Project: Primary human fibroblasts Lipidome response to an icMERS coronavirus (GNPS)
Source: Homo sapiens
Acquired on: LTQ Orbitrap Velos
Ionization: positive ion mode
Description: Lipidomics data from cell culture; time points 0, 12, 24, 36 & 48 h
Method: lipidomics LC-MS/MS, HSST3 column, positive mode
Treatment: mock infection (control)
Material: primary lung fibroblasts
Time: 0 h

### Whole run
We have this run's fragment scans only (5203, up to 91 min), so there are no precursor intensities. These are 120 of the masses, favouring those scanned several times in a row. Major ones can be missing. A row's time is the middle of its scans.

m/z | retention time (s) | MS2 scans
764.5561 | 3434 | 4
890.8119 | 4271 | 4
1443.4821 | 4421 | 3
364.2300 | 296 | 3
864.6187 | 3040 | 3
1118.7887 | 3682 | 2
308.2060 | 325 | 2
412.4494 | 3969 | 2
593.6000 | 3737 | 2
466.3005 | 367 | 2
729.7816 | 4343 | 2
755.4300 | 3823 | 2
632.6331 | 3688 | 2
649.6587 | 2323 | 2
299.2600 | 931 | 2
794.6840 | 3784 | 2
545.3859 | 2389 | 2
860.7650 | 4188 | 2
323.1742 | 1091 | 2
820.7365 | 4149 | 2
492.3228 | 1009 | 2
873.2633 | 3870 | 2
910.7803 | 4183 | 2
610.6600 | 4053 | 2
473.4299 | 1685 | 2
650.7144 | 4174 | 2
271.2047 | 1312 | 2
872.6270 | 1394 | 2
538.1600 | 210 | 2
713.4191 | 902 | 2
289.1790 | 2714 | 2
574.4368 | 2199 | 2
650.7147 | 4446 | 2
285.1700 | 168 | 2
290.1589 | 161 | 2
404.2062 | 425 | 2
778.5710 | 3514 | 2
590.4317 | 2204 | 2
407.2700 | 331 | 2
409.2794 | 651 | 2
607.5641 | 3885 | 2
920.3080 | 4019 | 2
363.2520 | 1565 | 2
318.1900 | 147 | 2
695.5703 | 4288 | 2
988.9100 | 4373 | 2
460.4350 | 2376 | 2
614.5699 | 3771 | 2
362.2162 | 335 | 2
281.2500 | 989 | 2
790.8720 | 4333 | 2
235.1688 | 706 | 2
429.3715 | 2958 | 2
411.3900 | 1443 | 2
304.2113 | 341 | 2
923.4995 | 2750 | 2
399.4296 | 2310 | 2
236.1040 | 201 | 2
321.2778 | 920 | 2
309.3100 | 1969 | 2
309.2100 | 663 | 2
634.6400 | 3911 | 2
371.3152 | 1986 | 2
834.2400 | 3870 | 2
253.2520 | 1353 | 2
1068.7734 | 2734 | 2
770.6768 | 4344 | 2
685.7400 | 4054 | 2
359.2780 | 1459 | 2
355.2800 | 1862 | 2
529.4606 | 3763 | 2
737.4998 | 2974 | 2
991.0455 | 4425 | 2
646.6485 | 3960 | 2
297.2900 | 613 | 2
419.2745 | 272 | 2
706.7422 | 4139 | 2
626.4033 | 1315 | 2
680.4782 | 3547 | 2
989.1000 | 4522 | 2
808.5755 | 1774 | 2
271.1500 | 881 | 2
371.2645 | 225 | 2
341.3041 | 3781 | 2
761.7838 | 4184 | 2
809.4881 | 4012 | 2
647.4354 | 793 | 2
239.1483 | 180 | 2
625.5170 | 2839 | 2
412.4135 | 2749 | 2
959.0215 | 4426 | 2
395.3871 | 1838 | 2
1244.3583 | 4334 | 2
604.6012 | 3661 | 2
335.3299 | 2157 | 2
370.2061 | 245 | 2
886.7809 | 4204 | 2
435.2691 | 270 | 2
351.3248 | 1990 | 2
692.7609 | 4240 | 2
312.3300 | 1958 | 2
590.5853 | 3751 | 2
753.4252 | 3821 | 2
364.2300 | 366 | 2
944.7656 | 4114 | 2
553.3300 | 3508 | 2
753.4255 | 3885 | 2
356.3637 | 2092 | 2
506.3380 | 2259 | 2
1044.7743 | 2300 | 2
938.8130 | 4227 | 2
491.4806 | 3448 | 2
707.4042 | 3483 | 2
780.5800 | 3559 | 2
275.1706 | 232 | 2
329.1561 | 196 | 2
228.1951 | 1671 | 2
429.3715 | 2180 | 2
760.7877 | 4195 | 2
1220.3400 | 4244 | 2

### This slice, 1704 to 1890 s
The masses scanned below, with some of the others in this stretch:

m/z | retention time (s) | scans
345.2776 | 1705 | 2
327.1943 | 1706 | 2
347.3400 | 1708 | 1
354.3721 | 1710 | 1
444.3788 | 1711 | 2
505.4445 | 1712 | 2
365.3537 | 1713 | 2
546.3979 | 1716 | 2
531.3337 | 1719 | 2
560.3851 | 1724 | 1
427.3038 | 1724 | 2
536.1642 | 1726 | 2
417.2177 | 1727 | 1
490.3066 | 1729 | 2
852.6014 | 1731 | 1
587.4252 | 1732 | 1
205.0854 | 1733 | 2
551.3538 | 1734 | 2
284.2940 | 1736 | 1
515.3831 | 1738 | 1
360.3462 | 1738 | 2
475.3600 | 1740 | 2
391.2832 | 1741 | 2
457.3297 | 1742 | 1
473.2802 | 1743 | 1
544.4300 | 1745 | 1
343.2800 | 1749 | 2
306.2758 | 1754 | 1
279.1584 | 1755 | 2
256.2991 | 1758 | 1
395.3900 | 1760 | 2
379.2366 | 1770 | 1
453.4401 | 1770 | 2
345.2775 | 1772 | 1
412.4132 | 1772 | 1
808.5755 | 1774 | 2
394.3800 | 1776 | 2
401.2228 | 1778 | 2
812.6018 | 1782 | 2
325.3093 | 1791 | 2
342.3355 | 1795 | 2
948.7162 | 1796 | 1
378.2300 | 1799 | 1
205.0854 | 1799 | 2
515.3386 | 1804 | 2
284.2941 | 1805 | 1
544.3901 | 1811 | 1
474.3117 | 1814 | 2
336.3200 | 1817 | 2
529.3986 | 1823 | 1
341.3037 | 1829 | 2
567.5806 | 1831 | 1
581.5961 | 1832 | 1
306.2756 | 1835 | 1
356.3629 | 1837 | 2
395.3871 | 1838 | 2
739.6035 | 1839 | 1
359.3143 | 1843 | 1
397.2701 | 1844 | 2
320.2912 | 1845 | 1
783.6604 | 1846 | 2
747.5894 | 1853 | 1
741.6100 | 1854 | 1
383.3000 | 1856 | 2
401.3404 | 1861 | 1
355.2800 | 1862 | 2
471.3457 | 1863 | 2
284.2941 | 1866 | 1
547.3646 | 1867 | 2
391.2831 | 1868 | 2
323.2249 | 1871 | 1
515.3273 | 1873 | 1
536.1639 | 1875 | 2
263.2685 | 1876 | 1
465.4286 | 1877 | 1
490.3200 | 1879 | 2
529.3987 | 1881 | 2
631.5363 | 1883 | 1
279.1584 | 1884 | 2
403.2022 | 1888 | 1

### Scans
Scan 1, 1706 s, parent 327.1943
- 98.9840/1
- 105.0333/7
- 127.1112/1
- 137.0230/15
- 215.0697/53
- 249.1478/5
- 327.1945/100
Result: Ion formula C21H27O3+; adduct and structure open. Likely class: Benzene and substituted derivatives.
Peaks:
  m/z 327.1945 C21H27O3+ precursor
  m/z 249.1478 C15H21O3+ loss of C6H6
  m/z 215.0697 C13H11O3+
  m/z 137.0230 C7H5O3+
  m/z 105.0333 C7H5O+

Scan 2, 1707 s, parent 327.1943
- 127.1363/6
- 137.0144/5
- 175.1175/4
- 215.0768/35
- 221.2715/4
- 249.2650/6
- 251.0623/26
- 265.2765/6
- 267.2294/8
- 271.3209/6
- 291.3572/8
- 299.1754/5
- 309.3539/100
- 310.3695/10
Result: Ion formula C21H27O3+; adduct and structure open. A better scan would help confirm this. Some main peaks are unassigned, so the spectrum may be mixed.

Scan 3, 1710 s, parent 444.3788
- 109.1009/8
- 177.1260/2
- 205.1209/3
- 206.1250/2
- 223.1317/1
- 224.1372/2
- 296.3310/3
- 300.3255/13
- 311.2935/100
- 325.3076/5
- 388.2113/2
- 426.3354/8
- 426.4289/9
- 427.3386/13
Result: Candidate ion formulas, none certain: C24H50N3O4+, score 0.23. Low-mass fragments fit 109.1009 C8H13+.

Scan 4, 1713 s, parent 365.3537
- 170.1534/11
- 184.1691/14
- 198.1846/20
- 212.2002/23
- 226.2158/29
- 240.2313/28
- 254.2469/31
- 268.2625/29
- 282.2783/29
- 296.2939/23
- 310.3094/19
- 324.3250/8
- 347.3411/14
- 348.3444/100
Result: Unknown.

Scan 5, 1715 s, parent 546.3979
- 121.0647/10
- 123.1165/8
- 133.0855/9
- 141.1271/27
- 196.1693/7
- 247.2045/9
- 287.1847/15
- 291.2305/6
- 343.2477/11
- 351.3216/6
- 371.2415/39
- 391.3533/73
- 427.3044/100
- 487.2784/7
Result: Low-mass fragments fit 123.1165 C9H15+, 121.0647 C8H9O+.

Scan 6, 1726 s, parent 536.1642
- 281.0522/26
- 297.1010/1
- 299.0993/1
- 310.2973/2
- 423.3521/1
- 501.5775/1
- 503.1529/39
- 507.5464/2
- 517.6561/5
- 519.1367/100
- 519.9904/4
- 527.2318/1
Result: Reads as siloxane background ion. A better scan would help confirm this.

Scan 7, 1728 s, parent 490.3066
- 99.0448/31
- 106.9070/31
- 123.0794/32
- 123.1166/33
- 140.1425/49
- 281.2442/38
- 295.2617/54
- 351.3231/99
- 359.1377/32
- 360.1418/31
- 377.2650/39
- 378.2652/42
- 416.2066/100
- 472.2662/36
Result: Low-mass fragments fit 140.1425 C9H18N+, 123.1166 C9H15+.

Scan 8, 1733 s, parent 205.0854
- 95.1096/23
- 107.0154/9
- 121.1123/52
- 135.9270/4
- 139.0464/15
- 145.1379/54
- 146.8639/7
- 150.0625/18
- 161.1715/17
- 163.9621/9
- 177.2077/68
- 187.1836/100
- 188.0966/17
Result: Ion formula C12H13O3+; adduct and structure open. A better scan would help confirm this. Some main peaks are unassigned, so the spectrum may be mixed.

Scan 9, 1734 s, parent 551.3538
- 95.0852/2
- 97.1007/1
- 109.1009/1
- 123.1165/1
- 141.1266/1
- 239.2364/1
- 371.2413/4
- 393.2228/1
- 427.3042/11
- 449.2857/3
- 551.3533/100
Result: Candidate ion formulas, none certain: C29H52NaO8+, score 0.49; C35H51O3S+, score 0.34. Low-mass fragments fit 123.1165 C9H15+, 109.1009 C8H13+, 97.1007 C7H13+, 95.0852 C7H11+.

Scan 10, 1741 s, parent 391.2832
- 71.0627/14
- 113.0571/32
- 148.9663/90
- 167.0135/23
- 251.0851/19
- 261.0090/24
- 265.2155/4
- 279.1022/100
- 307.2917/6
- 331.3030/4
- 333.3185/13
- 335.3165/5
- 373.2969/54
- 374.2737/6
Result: Best ion formula, uncertain: C24H39O4+. A better scan would help confirm this. Some main peaks are unassigned, so the spectrum may be mixed.

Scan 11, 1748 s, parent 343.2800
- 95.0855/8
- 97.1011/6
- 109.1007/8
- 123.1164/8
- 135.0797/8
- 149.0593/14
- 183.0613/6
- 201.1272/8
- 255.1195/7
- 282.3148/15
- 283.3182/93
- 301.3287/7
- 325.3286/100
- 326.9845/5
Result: Low-mass fragments fit 123.1164 C9H15+, 109.1007 C8H13+, 97.1011 C7H13+, 95.0855 C7H11+.

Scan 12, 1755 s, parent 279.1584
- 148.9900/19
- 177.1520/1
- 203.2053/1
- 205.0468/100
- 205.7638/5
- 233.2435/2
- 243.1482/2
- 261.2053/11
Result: Ion formula C16H23O4+; adduct and structure open. A better scan would help confirm this. Some main peaks are unassigned, so the spectrum may be mixed.

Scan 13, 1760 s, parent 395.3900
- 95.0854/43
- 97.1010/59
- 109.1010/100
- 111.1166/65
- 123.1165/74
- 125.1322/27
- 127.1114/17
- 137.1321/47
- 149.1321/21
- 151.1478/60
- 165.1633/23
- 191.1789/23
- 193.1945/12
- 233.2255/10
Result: Ion C26H51O2+, likely [M+H]+ of C26H50O2; structure open.
Peaks:
  m/z 193.1945 C14H25+
  m/z 191.1789 C14H23+
  m/z 165.1633 C12H21+
  m/z 151.1478 C11H19+
  m/z 149.1321 C11H17+
  m/z 137.1321 C10H17+
  m/z 127.1114 C8H15O+
  m/z 125.1322 C9H17+
  m/z 123.1165 C9H15+
  m/z 111.1166 C8H15+
  m/z 109.1010 C8H13+
  m/z 97.1010 C7H13+
  m/z 95.0854 C7H11+

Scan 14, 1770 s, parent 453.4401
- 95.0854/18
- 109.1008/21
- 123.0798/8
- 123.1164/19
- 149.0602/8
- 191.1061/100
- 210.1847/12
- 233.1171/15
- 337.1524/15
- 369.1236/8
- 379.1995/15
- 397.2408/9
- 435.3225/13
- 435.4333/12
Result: Best ion formula, uncertain: C28H57N2O2+. A better scan would help confirm this.

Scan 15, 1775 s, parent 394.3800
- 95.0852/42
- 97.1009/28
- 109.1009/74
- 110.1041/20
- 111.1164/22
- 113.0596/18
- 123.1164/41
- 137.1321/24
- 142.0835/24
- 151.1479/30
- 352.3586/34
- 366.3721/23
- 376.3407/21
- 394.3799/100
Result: Low-mass fragments fit 151.1479 C11H19+, 137.1321 C10H17+, 123.1164 C9H15+, 113.0596 C6H9O2+, 111.1164 C8H15+, 109.1009 C8H13+, 97.1009 C7H13+, 95.0852 C7H11+.

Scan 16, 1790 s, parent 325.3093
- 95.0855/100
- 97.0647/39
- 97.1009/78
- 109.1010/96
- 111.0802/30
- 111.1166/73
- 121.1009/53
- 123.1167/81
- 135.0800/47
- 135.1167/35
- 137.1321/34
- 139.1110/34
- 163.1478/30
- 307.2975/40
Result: Ion C21H41O2+, likely [M+H]+ of C21H40O2; structure open.
Peaks:
  m/z 307.2975 C21H39O+ loss of H2O
  m/z 163.1478 C12H19+
  m/z 139.1110 C9H15O+
  m/z 137.1321 C10H17+
  m/z 135.1167 C10H15+
  m/z 123.1167 C9H15+
  m/z 121.1009 C9H13+
  m/z 111.1166 C8H15+
  m/z 111.0802 C7H11O+
  m/z 109.1010 C8H13+
  m/z 97.1009 C7H13+
  m/z 97.0647 C6H9O+
  m/z 95.0855 C7H11+

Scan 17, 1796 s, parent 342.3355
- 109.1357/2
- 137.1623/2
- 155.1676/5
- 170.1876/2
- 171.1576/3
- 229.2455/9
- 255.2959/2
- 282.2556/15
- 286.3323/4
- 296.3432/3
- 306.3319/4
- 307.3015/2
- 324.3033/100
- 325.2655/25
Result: Best ion formula, uncertain: C21H44NO2+.

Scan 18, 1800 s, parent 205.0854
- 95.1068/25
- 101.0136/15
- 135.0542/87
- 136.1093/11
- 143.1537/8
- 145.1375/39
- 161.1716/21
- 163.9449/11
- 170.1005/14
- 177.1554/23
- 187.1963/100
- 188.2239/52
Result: Ion formula C12H13O3+; adduct and structure open. A better scan would help confirm this. Some main peaks are unassigned, so the spectrum may be mixed.

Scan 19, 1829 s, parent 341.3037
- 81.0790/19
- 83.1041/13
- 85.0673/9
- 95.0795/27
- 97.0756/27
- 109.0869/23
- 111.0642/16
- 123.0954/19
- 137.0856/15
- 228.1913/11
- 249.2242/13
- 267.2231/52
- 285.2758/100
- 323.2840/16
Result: Ion formula C21H41O3+; adduct and structure open. A better scan would help confirm this. Some main peaks are unassigned, so the spectrum may be mixed.

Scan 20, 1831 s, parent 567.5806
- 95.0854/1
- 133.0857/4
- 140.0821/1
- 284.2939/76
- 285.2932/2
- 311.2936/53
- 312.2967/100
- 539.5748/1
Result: Ion formula C36H75N2O2+; adduct and structure open. A better scan would help confirm this.
Peaks:
  m/z 311.2936 C20H39O2+
  m/z 284.2939 C18H38NO+

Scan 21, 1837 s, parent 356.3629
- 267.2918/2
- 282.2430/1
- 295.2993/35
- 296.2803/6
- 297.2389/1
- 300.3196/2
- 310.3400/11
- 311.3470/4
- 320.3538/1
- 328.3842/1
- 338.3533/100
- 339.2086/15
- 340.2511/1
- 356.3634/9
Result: Candidate ion formulas, none certain: C21H46N3O+, score 0.33. Losses from the precursor: H2O to 338.3533.

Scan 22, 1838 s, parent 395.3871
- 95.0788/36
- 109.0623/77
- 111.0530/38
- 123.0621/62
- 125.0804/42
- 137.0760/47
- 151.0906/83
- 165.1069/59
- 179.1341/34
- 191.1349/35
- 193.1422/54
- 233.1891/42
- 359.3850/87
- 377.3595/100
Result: Ion formula C26H51O2+; adduct and structure open. A better scan would help confirm this. Some main peaks are unassigned, so the spectrum may be mixed.

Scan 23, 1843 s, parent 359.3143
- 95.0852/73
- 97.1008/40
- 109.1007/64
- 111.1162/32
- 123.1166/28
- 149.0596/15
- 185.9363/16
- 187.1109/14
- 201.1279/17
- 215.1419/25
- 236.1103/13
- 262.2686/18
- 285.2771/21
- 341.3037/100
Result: Likely the lipid MG 18:0 (C21H42O4, [M+H]+).
Peaks:
  m/z 341.3037 C21H41O3+ loss of H2O
  m/z 285.2771 C18H37O2+ loss of C3H6O2
  m/z 123.1166 C9H15+
  m/z 111.1162 C8H15+
  m/z 109.1007 C8H13+
  m/z 97.1008 C7H13+
  m/z 95.0852 C7H11+

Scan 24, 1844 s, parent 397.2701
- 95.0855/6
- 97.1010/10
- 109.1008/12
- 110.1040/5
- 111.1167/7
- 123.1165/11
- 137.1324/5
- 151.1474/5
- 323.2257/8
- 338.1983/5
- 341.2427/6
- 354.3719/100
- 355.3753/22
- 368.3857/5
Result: Appears at about the same time as scan 23, and the two masses fit one molecule, C21H42O4, as [M+H]+ there and [M+K]+ here. The ion is then C21H42KO4+.

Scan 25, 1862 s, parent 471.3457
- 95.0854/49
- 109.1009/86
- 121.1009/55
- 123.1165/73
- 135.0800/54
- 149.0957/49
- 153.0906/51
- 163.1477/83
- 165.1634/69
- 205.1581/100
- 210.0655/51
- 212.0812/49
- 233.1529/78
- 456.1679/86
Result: Ion C30H47O4+, likely [M+H]+ of C30H46O4; structure open.
Peaks:
  m/z 233.1529 C15H21O2+
  m/z 205.1581 C14H21O+
  m/z 165.1634 C12H21+
  m/z 163.1477 C12H19+
  m/z 153.0906 C9H13O2+
  m/z 149.0957 C10H13O+
  m/z 135.0800 C9H11O+
  m/z 123.1165 C9H15+
  m/z 121.1009 C9H13+
  m/z 109.1009 C8H13+
  m/z 95.0854 C7H11+

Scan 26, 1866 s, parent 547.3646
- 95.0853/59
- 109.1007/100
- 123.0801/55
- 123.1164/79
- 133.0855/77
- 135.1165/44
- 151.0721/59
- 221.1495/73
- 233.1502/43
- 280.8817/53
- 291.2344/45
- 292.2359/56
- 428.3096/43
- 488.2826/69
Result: Low-mass fragments fit 135.1165 C10H15+, 123.1164 C9H15+, 109.1007 C8H13+, 95.0853 C7H11+.

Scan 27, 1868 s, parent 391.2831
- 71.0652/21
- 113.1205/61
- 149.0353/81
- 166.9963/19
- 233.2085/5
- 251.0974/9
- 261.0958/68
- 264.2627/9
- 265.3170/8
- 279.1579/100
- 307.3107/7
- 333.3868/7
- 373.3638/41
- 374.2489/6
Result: Best ion formula, uncertain: C24H39O4+. Some main peaks are unassigned, so the spectrum may be mixed.

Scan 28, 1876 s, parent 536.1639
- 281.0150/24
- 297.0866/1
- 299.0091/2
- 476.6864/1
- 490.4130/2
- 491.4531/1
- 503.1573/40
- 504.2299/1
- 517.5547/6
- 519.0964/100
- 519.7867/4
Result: Reads as siloxane background ion. A better scan would help confirm this.

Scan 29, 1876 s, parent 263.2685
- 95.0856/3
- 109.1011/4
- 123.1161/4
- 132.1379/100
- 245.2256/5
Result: Best ion formula, uncertain: C14H35N2O2+. A better scan would help confirm this.
Peaks:
  m/z 132.1379 C7H18NO+

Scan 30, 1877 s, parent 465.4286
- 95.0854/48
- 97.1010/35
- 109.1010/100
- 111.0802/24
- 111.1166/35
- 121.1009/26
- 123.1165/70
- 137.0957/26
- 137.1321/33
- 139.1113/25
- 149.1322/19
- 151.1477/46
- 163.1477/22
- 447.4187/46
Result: Ion formula C30H57O3+; adduct and structure open.
Peaks:
  m/z 447.4187 C30H55O2+ loss of H2O
  m/z 163.1477 C12H19+
  m/z 151.1477 C11H19+
  m/z 149.1322 C11H17+
  m/z 139.1113 C9H15O+
  m/z 137.1321 C10H17+
  m/z 137.0957 C9H13O+
  m/z 123.1165 C9H15+
  m/z 121.1009 C9H13+
  m/z 111.1166 C8H15+
  m/z 111.0802 C7H11O+
  m/z 109.1010 C8H13+
  m/z 97.1010 C7H13+
  m/z 95.0854 C7H11+

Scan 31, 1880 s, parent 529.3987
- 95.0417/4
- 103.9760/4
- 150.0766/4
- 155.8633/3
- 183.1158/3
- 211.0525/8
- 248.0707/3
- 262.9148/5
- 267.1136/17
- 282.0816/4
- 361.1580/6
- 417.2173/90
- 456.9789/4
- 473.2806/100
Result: Ion formula C32H53N2O4+; adduct and structure open. Another ion of the same compound would help confirm this. Some main peaks are unassigned, so the spectrum may be mixed.

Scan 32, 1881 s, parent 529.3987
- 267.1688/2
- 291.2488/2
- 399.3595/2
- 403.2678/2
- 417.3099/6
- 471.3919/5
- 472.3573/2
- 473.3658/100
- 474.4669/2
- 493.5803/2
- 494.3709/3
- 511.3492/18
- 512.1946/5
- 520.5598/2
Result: Ion formula C32H53N2O4+; adduct and structure open. Another ion of the same compound would help confirm this.

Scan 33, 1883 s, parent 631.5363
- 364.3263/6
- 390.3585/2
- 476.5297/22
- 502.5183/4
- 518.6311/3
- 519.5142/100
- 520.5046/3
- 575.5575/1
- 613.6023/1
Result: Reads as inorganic or metal-containing ion.

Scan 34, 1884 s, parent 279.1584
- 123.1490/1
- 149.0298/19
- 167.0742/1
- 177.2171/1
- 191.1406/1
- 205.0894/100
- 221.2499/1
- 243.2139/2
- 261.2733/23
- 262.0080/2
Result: Best ion formula, uncertain: C16H23O4+. Some main peaks are unassigned, so the spectrum may be mixed.

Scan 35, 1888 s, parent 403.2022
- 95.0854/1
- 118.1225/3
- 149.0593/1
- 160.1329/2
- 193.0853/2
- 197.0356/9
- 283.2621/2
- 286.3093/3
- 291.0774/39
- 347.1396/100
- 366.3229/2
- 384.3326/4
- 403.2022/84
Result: Best ion formula, uncertain: C23H32O4P+.
Structure candidates for C23H31O4P [M+H]+, most likely first:
  Cc1cc2c(c(C(C)(C)C)c1)OP(=O)(O)Oc1c(cc(C)cc1C(C)(C)C)C2: 16%
  not listed: 84%
Peaks:
  m/z 403.2022 C23H32O4P+ precursor
  m/z 347.1396 C19H24O4P+ loss of C4H8
  m/z 291.0774 C15H16O4P+
  m/z 197.0356 C9H10O3P+

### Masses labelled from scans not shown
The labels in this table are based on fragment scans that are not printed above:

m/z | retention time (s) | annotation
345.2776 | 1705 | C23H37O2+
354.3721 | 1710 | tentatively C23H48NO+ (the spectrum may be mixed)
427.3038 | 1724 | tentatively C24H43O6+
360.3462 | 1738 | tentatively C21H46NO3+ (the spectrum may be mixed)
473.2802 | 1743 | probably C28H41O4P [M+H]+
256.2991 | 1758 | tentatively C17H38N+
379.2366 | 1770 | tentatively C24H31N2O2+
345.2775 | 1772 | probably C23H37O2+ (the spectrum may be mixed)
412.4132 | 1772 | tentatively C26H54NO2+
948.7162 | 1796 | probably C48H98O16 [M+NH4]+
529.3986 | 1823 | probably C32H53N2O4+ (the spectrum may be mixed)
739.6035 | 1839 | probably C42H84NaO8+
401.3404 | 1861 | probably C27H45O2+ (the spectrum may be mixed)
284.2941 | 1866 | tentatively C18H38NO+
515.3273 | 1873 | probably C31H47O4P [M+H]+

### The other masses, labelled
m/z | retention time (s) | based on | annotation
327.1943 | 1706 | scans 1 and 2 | C21H27O3+
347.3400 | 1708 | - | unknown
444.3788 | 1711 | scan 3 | unknown
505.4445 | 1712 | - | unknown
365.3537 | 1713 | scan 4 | unknown
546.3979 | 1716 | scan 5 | unknown
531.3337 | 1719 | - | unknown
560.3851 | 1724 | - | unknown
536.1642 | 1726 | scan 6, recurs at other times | probably a siloxane background ion (perhaps background, or a peak's tail)
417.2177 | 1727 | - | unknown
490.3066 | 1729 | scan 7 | unknown
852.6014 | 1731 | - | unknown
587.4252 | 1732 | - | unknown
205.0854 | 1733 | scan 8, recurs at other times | probably C12H13O3+ (the spectrum may be mixed) (perhaps background, or a peak's tail)
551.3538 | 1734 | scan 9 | unknown
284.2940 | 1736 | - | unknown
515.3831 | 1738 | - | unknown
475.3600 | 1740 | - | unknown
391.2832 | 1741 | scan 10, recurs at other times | tentatively C24H39O4+ (the spectrum may be mixed) (perhaps background, or a peak's tail)
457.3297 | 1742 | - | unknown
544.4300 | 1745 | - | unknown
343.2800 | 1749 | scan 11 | unknown
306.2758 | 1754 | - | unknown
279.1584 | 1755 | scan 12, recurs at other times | probably C16H23O4+ (the spectrum may be mixed) (perhaps background, or a peak's tail)
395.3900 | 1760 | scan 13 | probably C26H50O2 [M+H]+
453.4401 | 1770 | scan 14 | tentatively C28H57N2O2+
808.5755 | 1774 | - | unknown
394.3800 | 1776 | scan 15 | unknown
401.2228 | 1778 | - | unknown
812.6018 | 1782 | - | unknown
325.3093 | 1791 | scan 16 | probably C21H40O2 [M+H]+
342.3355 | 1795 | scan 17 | tentatively C21H44NO2+
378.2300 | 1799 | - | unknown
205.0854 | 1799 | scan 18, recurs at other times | probably C12H13O3+ (the spectrum may be mixed) (perhaps background, or a peak's tail)
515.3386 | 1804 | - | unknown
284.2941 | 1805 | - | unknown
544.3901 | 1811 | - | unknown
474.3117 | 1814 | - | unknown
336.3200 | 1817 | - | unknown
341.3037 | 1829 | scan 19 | probably C21H41O3+ (the spectrum may be mixed)
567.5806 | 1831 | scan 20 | probably C36H75N2O2+
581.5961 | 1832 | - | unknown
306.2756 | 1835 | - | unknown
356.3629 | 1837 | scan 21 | unknown
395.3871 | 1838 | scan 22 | probably C26H51O2+ (the spectrum may be mixed)
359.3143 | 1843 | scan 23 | likely MG 18:0, C21H42O4 [M+H]+
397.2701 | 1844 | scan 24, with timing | probably [M+K]+ of the molecule that gives 359.3143 (likely MG 18:0)
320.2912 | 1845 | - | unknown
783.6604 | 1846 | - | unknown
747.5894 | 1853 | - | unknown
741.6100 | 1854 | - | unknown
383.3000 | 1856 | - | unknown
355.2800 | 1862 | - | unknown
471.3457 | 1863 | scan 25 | probably C30H46O4 [M+H]+
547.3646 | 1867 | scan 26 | unknown
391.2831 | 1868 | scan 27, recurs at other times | tentatively C24H39O4+ (the spectrum may be mixed) (perhaps background, or a peak's tail)
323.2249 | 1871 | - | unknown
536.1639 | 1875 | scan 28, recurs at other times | probably a siloxane background ion (perhaps background, or a peak's tail)
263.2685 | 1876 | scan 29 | tentatively C14H35N2O2+
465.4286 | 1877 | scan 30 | C30H57O3+
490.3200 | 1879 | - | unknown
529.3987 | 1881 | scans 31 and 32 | probably C32H53N2O4+ (the spectrum may be mixed)
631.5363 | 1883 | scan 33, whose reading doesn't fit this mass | unknown
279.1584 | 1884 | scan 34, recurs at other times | tentatively C16H23O4+ (the spectrum may be mixed) (perhaps background, or a peak's tail)
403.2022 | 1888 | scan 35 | tentatively C23H32O4P+

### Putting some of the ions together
- At 1843 s, 2 masses probably come from one molecule, likely MG 18:0 (C21H42O4): 359.3143 [M+H]+ and 397.2701 [M+K]+.